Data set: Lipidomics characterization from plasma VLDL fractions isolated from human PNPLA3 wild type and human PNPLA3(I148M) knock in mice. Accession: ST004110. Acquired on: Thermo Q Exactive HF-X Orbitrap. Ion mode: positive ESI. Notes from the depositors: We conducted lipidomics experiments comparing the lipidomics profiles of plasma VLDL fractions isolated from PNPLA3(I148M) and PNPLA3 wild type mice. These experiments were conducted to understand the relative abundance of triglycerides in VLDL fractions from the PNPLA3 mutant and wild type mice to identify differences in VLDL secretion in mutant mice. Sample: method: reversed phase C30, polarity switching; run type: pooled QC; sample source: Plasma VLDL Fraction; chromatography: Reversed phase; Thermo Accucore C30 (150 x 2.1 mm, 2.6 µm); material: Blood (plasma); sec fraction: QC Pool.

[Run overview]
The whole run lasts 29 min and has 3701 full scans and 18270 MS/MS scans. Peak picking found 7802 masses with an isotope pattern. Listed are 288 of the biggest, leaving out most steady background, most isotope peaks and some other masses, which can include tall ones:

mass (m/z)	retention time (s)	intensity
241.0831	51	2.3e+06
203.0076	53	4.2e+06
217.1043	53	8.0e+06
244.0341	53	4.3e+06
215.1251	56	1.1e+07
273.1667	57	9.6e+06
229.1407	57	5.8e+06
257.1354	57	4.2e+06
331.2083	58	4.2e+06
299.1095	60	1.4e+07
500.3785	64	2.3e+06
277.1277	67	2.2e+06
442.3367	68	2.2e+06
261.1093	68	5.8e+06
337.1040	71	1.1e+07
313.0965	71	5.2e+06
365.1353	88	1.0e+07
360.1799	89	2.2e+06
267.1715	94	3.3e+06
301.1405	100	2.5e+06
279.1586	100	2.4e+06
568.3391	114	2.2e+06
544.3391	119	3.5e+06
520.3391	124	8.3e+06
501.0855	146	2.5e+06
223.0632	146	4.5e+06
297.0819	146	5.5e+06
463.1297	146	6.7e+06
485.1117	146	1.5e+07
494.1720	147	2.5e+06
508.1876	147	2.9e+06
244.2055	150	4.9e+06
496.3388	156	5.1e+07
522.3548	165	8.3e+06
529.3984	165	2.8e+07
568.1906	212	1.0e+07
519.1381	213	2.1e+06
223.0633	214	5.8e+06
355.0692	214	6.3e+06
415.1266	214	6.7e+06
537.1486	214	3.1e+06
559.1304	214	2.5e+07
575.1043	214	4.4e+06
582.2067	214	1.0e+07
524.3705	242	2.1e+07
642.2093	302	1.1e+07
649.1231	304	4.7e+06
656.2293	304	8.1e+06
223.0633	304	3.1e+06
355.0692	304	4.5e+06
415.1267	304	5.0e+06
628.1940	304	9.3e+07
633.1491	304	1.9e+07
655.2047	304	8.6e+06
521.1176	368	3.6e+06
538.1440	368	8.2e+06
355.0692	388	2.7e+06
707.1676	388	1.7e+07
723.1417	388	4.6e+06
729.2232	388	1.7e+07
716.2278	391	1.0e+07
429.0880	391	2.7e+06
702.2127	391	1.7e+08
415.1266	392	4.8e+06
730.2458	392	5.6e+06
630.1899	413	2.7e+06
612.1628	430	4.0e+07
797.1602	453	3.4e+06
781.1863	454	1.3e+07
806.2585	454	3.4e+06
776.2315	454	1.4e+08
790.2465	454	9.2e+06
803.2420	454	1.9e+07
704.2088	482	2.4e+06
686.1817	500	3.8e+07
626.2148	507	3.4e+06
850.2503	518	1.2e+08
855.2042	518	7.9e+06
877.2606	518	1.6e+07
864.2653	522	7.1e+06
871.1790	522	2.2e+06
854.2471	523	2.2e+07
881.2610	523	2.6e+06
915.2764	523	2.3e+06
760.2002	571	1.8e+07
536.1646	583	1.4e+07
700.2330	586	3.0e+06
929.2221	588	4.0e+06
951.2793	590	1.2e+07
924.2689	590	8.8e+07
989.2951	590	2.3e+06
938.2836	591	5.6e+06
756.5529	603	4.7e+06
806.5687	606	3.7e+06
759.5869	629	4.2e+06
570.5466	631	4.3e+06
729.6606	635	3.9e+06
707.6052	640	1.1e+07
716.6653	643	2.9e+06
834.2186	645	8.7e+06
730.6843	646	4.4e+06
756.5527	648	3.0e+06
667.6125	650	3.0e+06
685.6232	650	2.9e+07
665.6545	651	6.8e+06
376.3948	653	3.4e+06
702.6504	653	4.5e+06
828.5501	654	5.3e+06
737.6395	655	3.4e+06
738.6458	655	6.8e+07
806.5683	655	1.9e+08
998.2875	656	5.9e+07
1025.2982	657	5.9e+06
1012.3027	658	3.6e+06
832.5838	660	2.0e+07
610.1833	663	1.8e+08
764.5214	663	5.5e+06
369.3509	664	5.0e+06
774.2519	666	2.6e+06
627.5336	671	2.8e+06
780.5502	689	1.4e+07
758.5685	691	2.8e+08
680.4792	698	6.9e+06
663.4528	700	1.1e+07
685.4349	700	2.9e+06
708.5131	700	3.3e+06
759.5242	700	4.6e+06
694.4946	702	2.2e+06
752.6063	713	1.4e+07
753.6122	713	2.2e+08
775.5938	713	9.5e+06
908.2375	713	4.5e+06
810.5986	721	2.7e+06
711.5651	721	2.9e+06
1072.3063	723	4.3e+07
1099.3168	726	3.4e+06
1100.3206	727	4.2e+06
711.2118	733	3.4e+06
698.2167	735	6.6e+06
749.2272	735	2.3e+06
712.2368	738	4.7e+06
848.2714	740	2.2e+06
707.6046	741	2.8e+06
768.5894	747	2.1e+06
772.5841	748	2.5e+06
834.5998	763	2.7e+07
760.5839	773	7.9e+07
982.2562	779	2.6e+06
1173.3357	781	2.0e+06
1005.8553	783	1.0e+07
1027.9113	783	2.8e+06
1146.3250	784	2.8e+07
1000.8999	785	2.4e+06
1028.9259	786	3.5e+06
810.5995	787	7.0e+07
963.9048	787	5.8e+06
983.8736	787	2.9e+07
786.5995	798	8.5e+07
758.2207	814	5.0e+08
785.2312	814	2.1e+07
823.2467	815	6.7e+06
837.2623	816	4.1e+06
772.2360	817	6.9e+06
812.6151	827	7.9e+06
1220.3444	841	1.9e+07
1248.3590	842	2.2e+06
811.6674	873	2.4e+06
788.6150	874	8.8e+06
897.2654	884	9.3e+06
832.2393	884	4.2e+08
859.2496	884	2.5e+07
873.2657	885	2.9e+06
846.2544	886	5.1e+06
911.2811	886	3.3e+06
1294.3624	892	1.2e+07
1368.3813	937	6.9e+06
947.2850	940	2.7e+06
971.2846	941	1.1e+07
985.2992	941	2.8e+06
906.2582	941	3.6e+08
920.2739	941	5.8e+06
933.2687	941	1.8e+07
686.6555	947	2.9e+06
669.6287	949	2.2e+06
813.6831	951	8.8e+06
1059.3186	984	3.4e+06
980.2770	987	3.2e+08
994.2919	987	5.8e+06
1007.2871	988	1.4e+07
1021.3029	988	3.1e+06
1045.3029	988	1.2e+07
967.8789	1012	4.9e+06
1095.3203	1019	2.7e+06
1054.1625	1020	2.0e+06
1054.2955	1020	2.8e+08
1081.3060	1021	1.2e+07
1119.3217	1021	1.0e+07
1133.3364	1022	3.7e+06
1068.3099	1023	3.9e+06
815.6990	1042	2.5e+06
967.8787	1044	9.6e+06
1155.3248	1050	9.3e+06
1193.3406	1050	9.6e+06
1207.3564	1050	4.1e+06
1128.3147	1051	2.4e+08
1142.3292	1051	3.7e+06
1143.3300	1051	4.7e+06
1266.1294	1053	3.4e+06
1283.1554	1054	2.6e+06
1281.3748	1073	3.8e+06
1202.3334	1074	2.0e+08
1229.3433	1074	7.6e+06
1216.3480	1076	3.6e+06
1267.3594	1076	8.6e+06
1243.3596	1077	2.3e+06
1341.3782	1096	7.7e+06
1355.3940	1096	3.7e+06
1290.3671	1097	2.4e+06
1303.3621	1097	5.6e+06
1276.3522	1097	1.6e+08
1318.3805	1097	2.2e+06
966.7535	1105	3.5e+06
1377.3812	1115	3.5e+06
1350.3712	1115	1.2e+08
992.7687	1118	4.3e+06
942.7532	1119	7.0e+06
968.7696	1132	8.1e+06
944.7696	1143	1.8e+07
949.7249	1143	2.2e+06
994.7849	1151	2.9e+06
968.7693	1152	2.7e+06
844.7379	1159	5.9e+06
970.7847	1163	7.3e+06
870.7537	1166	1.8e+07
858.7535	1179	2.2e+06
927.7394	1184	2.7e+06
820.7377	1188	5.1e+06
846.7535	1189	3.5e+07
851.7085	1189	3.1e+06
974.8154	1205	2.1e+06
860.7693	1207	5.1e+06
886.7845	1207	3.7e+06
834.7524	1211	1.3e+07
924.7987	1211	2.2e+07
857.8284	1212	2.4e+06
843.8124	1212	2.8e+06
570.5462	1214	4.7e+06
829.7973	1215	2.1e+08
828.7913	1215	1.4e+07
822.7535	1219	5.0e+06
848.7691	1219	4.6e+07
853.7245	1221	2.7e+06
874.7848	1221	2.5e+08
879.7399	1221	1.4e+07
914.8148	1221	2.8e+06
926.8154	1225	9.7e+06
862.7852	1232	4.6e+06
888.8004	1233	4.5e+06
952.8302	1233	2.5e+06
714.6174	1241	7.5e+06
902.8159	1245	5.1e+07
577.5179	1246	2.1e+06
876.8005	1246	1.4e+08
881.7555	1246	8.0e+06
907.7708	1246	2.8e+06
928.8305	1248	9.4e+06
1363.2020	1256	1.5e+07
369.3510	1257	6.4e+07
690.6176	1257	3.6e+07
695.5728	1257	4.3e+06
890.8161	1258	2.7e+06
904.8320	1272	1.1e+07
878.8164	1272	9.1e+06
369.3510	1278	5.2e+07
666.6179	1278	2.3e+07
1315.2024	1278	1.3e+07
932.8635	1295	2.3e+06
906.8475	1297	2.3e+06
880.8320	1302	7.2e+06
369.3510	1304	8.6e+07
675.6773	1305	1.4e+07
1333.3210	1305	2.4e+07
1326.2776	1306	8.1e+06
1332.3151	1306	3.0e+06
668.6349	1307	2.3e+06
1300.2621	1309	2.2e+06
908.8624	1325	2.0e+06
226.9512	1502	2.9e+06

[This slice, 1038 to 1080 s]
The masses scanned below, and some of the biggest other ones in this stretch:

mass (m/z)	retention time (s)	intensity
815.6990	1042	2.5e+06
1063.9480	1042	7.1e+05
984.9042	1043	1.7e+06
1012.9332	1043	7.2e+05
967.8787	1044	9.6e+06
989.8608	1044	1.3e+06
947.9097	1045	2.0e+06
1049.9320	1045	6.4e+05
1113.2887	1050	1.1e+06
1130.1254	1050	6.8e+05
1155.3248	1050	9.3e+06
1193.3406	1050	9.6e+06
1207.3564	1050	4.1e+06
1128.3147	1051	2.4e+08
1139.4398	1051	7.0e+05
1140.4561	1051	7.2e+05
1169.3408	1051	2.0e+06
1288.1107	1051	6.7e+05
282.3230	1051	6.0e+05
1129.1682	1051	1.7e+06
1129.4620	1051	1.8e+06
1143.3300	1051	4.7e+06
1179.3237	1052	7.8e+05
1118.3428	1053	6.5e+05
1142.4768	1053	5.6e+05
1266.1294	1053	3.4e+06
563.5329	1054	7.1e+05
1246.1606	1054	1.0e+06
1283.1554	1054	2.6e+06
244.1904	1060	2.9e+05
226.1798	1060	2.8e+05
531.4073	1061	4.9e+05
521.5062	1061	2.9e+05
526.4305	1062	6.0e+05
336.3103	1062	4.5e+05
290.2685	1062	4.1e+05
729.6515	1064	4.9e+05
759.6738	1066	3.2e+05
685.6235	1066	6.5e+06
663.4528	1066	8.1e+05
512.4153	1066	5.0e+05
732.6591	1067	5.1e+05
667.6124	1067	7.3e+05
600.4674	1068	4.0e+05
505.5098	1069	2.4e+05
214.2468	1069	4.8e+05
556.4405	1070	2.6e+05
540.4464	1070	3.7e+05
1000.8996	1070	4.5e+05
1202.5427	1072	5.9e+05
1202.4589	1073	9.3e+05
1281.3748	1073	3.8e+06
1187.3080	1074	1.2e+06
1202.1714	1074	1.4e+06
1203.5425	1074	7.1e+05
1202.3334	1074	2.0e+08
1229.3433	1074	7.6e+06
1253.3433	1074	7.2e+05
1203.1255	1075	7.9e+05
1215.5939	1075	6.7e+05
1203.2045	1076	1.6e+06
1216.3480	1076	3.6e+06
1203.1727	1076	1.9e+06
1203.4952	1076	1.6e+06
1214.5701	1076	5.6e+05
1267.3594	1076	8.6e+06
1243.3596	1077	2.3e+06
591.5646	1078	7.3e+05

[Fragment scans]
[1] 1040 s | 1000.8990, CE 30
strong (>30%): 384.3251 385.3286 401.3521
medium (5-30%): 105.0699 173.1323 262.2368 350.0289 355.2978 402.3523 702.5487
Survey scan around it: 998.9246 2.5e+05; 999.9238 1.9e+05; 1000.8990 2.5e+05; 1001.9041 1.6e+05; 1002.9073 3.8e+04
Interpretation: Fragments with one fitting formula: 173.1323 C13H17+, 105.0699 C8H9+.

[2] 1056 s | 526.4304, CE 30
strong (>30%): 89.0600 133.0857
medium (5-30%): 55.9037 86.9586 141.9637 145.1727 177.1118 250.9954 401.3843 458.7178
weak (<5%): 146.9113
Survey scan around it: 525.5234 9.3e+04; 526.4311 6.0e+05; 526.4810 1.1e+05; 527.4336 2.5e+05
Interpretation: Ion C27H60NO8+, likely [M+NH4]+ of C27H56O8; structure open. Class: Organooxygen compounds.
Ranked candidates for C27H56O8 [M+NH4]+:
- CCCCCCCCCCCCCOCCOCCOCCOCCOCCOCCOCCO, p=19%
- CCCCCCCCCCCC(C)OCCOCCOCCOCCOCCOCCOCCO (in silico), p=10%
- other, p=71%

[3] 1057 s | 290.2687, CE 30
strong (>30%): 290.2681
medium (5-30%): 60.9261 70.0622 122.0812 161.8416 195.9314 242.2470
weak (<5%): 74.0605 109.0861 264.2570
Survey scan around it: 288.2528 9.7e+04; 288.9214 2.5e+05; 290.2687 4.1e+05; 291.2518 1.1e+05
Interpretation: Best ion formula, uncertain: C16H36NO3+.

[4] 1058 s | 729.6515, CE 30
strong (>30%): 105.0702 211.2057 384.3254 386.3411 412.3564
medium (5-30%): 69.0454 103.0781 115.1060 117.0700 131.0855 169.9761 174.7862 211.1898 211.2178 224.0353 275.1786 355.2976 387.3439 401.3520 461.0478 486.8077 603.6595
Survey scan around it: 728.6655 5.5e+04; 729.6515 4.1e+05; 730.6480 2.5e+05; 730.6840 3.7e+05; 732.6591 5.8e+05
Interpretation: Fragments with one fitting formula: 131.0855 C10H11+, 117.0700 C9H9+, 105.0702 C8H9+.

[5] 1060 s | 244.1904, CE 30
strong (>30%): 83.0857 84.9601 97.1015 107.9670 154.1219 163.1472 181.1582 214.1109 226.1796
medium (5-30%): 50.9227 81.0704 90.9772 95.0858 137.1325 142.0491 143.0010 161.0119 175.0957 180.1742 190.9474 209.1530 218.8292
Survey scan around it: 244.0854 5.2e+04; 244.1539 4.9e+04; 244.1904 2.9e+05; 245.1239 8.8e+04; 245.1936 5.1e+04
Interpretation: Best ion formula, uncertain: C13H26NO3+.

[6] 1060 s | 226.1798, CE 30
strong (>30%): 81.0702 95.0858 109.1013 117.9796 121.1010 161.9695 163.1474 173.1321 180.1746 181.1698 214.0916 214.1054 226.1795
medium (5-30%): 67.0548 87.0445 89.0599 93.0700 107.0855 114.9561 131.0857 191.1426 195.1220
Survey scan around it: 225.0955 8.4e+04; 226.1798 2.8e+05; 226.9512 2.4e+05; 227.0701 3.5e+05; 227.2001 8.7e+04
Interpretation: The ion is C13H24NO2+.
Peaks:
- 226.1795 C13H24NO2+ (precursor)
- 191.1426 C13H19O+ loss of H2O + NH3
- 180.1746 C12H22N+ loss of CH2O2
- 173.1321 C13H17+ loss of 2 H2O + NH3
- 163.1474 C12H19+ loss of CH5NO2
- 131.0857 C10H11+
- 121.1010 C9H13+
- 109.1013 C8H13+
- 107.0855 C8H11+
- 95.0858 C7H11+
- 93.0700 C7H9+
- 87.0445 C4H7O2+
- 81.0702 C6H9+
- 67.0548 C5H7+

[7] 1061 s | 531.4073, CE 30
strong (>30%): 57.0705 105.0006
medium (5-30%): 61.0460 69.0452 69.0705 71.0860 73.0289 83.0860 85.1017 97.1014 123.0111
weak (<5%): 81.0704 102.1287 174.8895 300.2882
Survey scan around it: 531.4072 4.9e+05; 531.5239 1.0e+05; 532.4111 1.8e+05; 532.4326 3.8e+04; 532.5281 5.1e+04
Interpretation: [M+H]+ of C30H58O5S; probably CCCCCCCCCCCCOC(=O)CCSCCC(=O)OCCCCCCC(O)CCCCC or a near isomer. Class: Carboxylic acids and derivatives.
Peaks:
- 123.0111 C3H7O3S+
- 105.0006 C3H5O2S+
- 97.1014 C7H13+
- 85.1017 C6H13+
- 83.0860 C6H11+
- 81.0704 C6H9+
- 73.0289 C3H5O2+
- 71.0860 C5H11+
- 69.0705 C5H9+
- 57.0705 C4H9+

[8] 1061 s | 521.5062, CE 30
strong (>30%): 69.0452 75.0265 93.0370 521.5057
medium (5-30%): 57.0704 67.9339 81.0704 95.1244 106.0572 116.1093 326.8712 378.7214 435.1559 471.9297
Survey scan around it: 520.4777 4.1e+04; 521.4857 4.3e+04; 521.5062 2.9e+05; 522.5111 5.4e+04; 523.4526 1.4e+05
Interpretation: Fragments with one fitting formula: 81.0704 C6H9+, 69.0452 C3H5N2+, 57.0704 C4H9+.

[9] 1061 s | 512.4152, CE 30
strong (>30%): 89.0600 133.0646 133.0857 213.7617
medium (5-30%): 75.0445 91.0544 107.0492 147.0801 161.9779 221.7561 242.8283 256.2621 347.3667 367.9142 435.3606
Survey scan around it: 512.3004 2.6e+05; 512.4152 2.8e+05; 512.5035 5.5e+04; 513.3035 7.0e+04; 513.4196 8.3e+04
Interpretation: Best ion formula, uncertain: C26H58NO8+. The call may need more than this one scan. The spectrum may be mixed.
Ranked candidates for C26H54O8 [M+NH4]+:
- Dodecylheptaglycol, CCCCCCCCCCCCOCCOCCOCCOCCOCCOCCOCCO, p=45%
- other, p=55%
Peaks:
- 347.3667 C25H47+
- 147.0801 C10H11O+
- 133.0857 C6H13O3+
- 133.0646 C9H9O+
- 107.0492 C7H7O+
- 91.0544 C7H7+
- 89.0600 C4H9O2+
- 75.0445 C3H7O2+

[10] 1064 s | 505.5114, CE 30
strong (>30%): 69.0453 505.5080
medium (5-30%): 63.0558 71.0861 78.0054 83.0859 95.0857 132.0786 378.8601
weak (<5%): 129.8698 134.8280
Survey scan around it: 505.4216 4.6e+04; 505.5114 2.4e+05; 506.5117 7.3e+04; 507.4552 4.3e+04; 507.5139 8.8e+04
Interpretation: Fragments with one fitting formula: 95.0857 C7H11+, 83.0859 C6H11+, 71.0861 C5H11+, 69.0453 C3H5N2+.

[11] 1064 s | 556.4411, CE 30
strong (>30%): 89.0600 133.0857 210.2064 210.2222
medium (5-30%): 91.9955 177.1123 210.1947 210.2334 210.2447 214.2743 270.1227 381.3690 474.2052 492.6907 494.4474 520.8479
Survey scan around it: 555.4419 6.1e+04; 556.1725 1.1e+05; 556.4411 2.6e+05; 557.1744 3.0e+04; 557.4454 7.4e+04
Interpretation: The ion is C28H62NO9+. Class: Organooxygen compounds.
Peaks:
- 210.2222 C14H28N+
- 177.1123 C8H17O4+
- 133.0857 C6H13O3+
- 89.0600 C4H9O2+

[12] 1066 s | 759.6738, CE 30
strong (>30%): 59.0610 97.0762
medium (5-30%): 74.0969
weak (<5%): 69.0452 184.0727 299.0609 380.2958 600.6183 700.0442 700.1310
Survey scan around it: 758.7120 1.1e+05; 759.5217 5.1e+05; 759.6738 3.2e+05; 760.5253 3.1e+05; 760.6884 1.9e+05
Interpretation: Fragments with one fitting formula: 97.0762 C5H9N2+, 74.0969 C4H12N+. The spectrum may be mixed.

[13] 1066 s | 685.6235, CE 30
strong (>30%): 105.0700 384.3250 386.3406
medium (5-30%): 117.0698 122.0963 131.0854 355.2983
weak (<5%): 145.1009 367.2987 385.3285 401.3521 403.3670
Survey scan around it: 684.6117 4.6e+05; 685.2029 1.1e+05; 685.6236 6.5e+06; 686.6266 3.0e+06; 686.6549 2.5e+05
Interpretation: Best ion formula, uncertain: C44H81N2O3+.

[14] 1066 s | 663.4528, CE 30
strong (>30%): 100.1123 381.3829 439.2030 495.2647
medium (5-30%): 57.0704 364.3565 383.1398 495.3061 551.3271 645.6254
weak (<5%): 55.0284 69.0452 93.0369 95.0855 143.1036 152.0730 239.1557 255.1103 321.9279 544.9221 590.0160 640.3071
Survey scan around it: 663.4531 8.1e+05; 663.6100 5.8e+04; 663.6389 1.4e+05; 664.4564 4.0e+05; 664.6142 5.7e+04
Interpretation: Ion C42H64O4P+, likely [M+H]+ of C42H63O4P; structure open.

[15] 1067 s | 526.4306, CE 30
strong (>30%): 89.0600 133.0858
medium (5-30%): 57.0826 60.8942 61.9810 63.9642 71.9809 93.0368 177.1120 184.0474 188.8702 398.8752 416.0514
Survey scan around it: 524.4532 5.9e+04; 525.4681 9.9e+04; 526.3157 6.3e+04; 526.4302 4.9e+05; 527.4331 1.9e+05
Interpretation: Best ion formula, uncertain: C27H60NO8+. The call may need more than this one scan.
Ranked candidates for C27H56O8 [M+NH4]+:
- CCCCCCCCCCCCCOCCOCCOCCOCCOCCOCCOCCO, p=13%
- CC(C)CCCCCCCCCCOCCOCCOCCOCCOCCOCCOCCO, p=10%
- other, p=77%

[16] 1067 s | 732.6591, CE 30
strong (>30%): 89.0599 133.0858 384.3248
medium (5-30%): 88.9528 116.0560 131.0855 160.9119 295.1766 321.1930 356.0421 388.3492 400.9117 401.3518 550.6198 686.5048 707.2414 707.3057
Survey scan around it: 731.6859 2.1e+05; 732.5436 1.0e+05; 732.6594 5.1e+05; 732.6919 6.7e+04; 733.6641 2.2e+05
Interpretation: Fragments with one fitting formula: 133.0858 C6H13O3+, 131.0855 C10H11+, 89.0599 C4H9O2+. Often a marker: 133.0858 (polyethylene glycol unit), 89.0599 (polyethylene glycol unit); isomers are possible.

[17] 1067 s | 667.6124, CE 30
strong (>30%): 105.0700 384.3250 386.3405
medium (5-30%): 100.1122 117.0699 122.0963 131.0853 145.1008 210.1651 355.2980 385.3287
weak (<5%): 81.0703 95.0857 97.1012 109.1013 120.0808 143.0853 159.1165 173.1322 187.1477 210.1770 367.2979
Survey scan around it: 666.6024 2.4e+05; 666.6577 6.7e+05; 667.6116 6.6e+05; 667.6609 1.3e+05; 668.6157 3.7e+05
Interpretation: Fragments with one fitting formula: 131.0853 C10H11+, 122.0963 C8H12N+, 117.0699 C9H9+, 105.0700 C8H9+, 100.1122 C6H14N+.

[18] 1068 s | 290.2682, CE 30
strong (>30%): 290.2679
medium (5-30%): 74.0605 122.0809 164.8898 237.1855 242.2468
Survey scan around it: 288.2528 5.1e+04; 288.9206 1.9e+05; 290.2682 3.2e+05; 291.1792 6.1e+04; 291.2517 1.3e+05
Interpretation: Best ion formula, uncertain: C16H36NO3+. The call may need more than this one scan.

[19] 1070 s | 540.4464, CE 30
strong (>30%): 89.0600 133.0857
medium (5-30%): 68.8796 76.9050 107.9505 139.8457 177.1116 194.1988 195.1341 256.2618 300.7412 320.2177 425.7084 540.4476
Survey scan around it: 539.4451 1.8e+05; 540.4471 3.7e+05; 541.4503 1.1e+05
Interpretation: Best ion formula, uncertain: C28H62NO8+. The call may need more than this one scan.
Ranked candidates for C28H58O8 [M+NH4]+:
- Poly THF n7, OCCCCOCCCCOCCCCOCCCCOCCCCOCCCCOCCCCO, p=14%
- other, p=86%

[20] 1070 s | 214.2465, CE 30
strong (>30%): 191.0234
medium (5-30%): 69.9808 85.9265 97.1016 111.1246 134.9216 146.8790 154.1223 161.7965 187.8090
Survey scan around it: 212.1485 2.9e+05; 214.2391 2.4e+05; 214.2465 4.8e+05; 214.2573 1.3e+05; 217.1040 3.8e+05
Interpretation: Unassigned.

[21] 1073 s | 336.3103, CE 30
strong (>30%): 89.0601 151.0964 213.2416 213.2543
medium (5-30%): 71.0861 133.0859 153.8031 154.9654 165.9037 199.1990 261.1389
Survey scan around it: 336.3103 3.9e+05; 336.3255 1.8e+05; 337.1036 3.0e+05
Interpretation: [M+NH4]+ of C18H38O4; a weak lead is Triethylene Glycol Monododecyl Ether, CCCCCCCCCCCCOCCOCCOCCO or something close to it.

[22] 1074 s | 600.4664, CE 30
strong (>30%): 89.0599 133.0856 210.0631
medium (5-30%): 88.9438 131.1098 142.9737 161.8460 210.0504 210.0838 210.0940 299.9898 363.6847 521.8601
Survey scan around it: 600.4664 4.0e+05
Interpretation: Fragments with one fitting formula: 133.0856 C6H13O3+, 89.0599 C4H9O2+. Often a marker: 133.0856 (polyethylene glycol unit), 89.0599 (polyethylene glycol unit); isomers are possible.

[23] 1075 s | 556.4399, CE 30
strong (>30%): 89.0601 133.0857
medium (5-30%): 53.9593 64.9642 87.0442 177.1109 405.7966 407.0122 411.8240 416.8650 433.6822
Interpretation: Ion C28H62NO9+, likely [M+NH4]+ of C28H58O9; structure open. This scan alone may not settle the call.
Ranked candidates for C28H58O9 [M+NH4]+:
- Octaethylene glycol monododecyl ether, CCCCCCCCCCCCOCCOCCOCCOCCOCCOCCOCCOCCO, p=47%
- other, p=53%
Peaks:
- 133.0857 C6H13O3+
- 89.0601 C4H9O2+
- 87.0442 C4H7O2+

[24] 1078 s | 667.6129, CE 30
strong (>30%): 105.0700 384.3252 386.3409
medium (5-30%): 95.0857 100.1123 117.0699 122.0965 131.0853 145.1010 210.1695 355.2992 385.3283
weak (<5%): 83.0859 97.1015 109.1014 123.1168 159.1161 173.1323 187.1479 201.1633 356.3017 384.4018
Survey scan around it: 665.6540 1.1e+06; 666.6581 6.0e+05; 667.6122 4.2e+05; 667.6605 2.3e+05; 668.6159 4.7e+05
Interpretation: Fragments with one fitting formula: 145.1010 C11H13+, 131.0853 C10H11+, 122.0965 C8H12N+, 117.0699 C9H9+, 105.0700 C8H9+, 100.1123 C6H14N+, 95.0857 C7H11+.

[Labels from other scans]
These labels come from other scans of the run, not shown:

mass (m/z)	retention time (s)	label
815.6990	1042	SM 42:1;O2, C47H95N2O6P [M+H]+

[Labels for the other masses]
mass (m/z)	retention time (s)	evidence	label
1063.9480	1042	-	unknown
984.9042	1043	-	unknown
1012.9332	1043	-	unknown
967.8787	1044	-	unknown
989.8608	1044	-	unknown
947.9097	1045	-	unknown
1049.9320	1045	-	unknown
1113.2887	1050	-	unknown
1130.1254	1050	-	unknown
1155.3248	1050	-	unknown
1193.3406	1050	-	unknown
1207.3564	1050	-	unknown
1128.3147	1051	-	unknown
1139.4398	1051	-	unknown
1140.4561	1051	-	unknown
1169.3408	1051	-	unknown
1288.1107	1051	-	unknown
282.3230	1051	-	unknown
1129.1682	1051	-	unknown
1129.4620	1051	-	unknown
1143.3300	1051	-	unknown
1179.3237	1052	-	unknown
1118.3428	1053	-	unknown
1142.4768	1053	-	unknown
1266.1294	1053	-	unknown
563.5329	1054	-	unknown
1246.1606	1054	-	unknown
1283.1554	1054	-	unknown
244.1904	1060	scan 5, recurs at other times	tentatively C13H26NO3+ (perhaps background, or a peak's tail)
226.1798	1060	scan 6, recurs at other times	C13H24NO2+ (perhaps background, or a peak's tail)
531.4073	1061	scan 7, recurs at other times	likely CCCCCCCCCCCCOC(=O)CCSCCC(=O)OCCCCCCC(O)CCCCC or an isomer, C30H58O5S [M+H]+, usually a lab contaminant (perhaps background, or a peak's tail)
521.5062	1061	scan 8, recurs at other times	unknown (perhaps background, or a peak's tail)
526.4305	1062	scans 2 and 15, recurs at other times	probably C27H56O8 [M+NH4]+ (perhaps background, or a peak's tail)
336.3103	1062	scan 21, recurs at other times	tentatively Triethylene Glycol Monododecyl Ether or an isomer, C18H38O4 [M+NH4]+, usually a lab contaminant (perhaps background, or a peak's tail)
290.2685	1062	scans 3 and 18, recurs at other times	tentatively C16H36NO3+ (perhaps background, or a peak's tail)
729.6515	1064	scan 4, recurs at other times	unknown (perhaps background, or a peak's tail)
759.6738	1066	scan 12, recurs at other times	unknown (perhaps background, or a peak's tail)
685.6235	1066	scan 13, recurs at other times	tentatively C44H81N2O3+ (perhaps background, or a peak's tail)
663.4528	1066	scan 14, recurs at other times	probably C42H63O4P [M+H]+ (perhaps background, or a peak's tail)
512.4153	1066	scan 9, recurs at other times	tentatively C26H58NO8+ (the spectrum may be mixed) (perhaps background, or a peak's tail)
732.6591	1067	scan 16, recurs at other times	unknown (perhaps background, or a peak's tail)
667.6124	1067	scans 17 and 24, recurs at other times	unknown (perhaps background, or a peak's tail)
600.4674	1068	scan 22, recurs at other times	unknown (perhaps background, or a peak's tail)
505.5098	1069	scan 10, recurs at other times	unknown (perhaps background, or a peak's tail)
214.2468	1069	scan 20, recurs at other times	unknown (perhaps background, or a peak's tail)
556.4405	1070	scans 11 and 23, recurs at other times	probably C28H58O9 [M+NH4]+ (perhaps background, or a peak's tail)
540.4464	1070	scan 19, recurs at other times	tentatively C28H62NO8+ (perhaps background, or a peak's tail)
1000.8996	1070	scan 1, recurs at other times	unknown (perhaps background, or a peak's tail)
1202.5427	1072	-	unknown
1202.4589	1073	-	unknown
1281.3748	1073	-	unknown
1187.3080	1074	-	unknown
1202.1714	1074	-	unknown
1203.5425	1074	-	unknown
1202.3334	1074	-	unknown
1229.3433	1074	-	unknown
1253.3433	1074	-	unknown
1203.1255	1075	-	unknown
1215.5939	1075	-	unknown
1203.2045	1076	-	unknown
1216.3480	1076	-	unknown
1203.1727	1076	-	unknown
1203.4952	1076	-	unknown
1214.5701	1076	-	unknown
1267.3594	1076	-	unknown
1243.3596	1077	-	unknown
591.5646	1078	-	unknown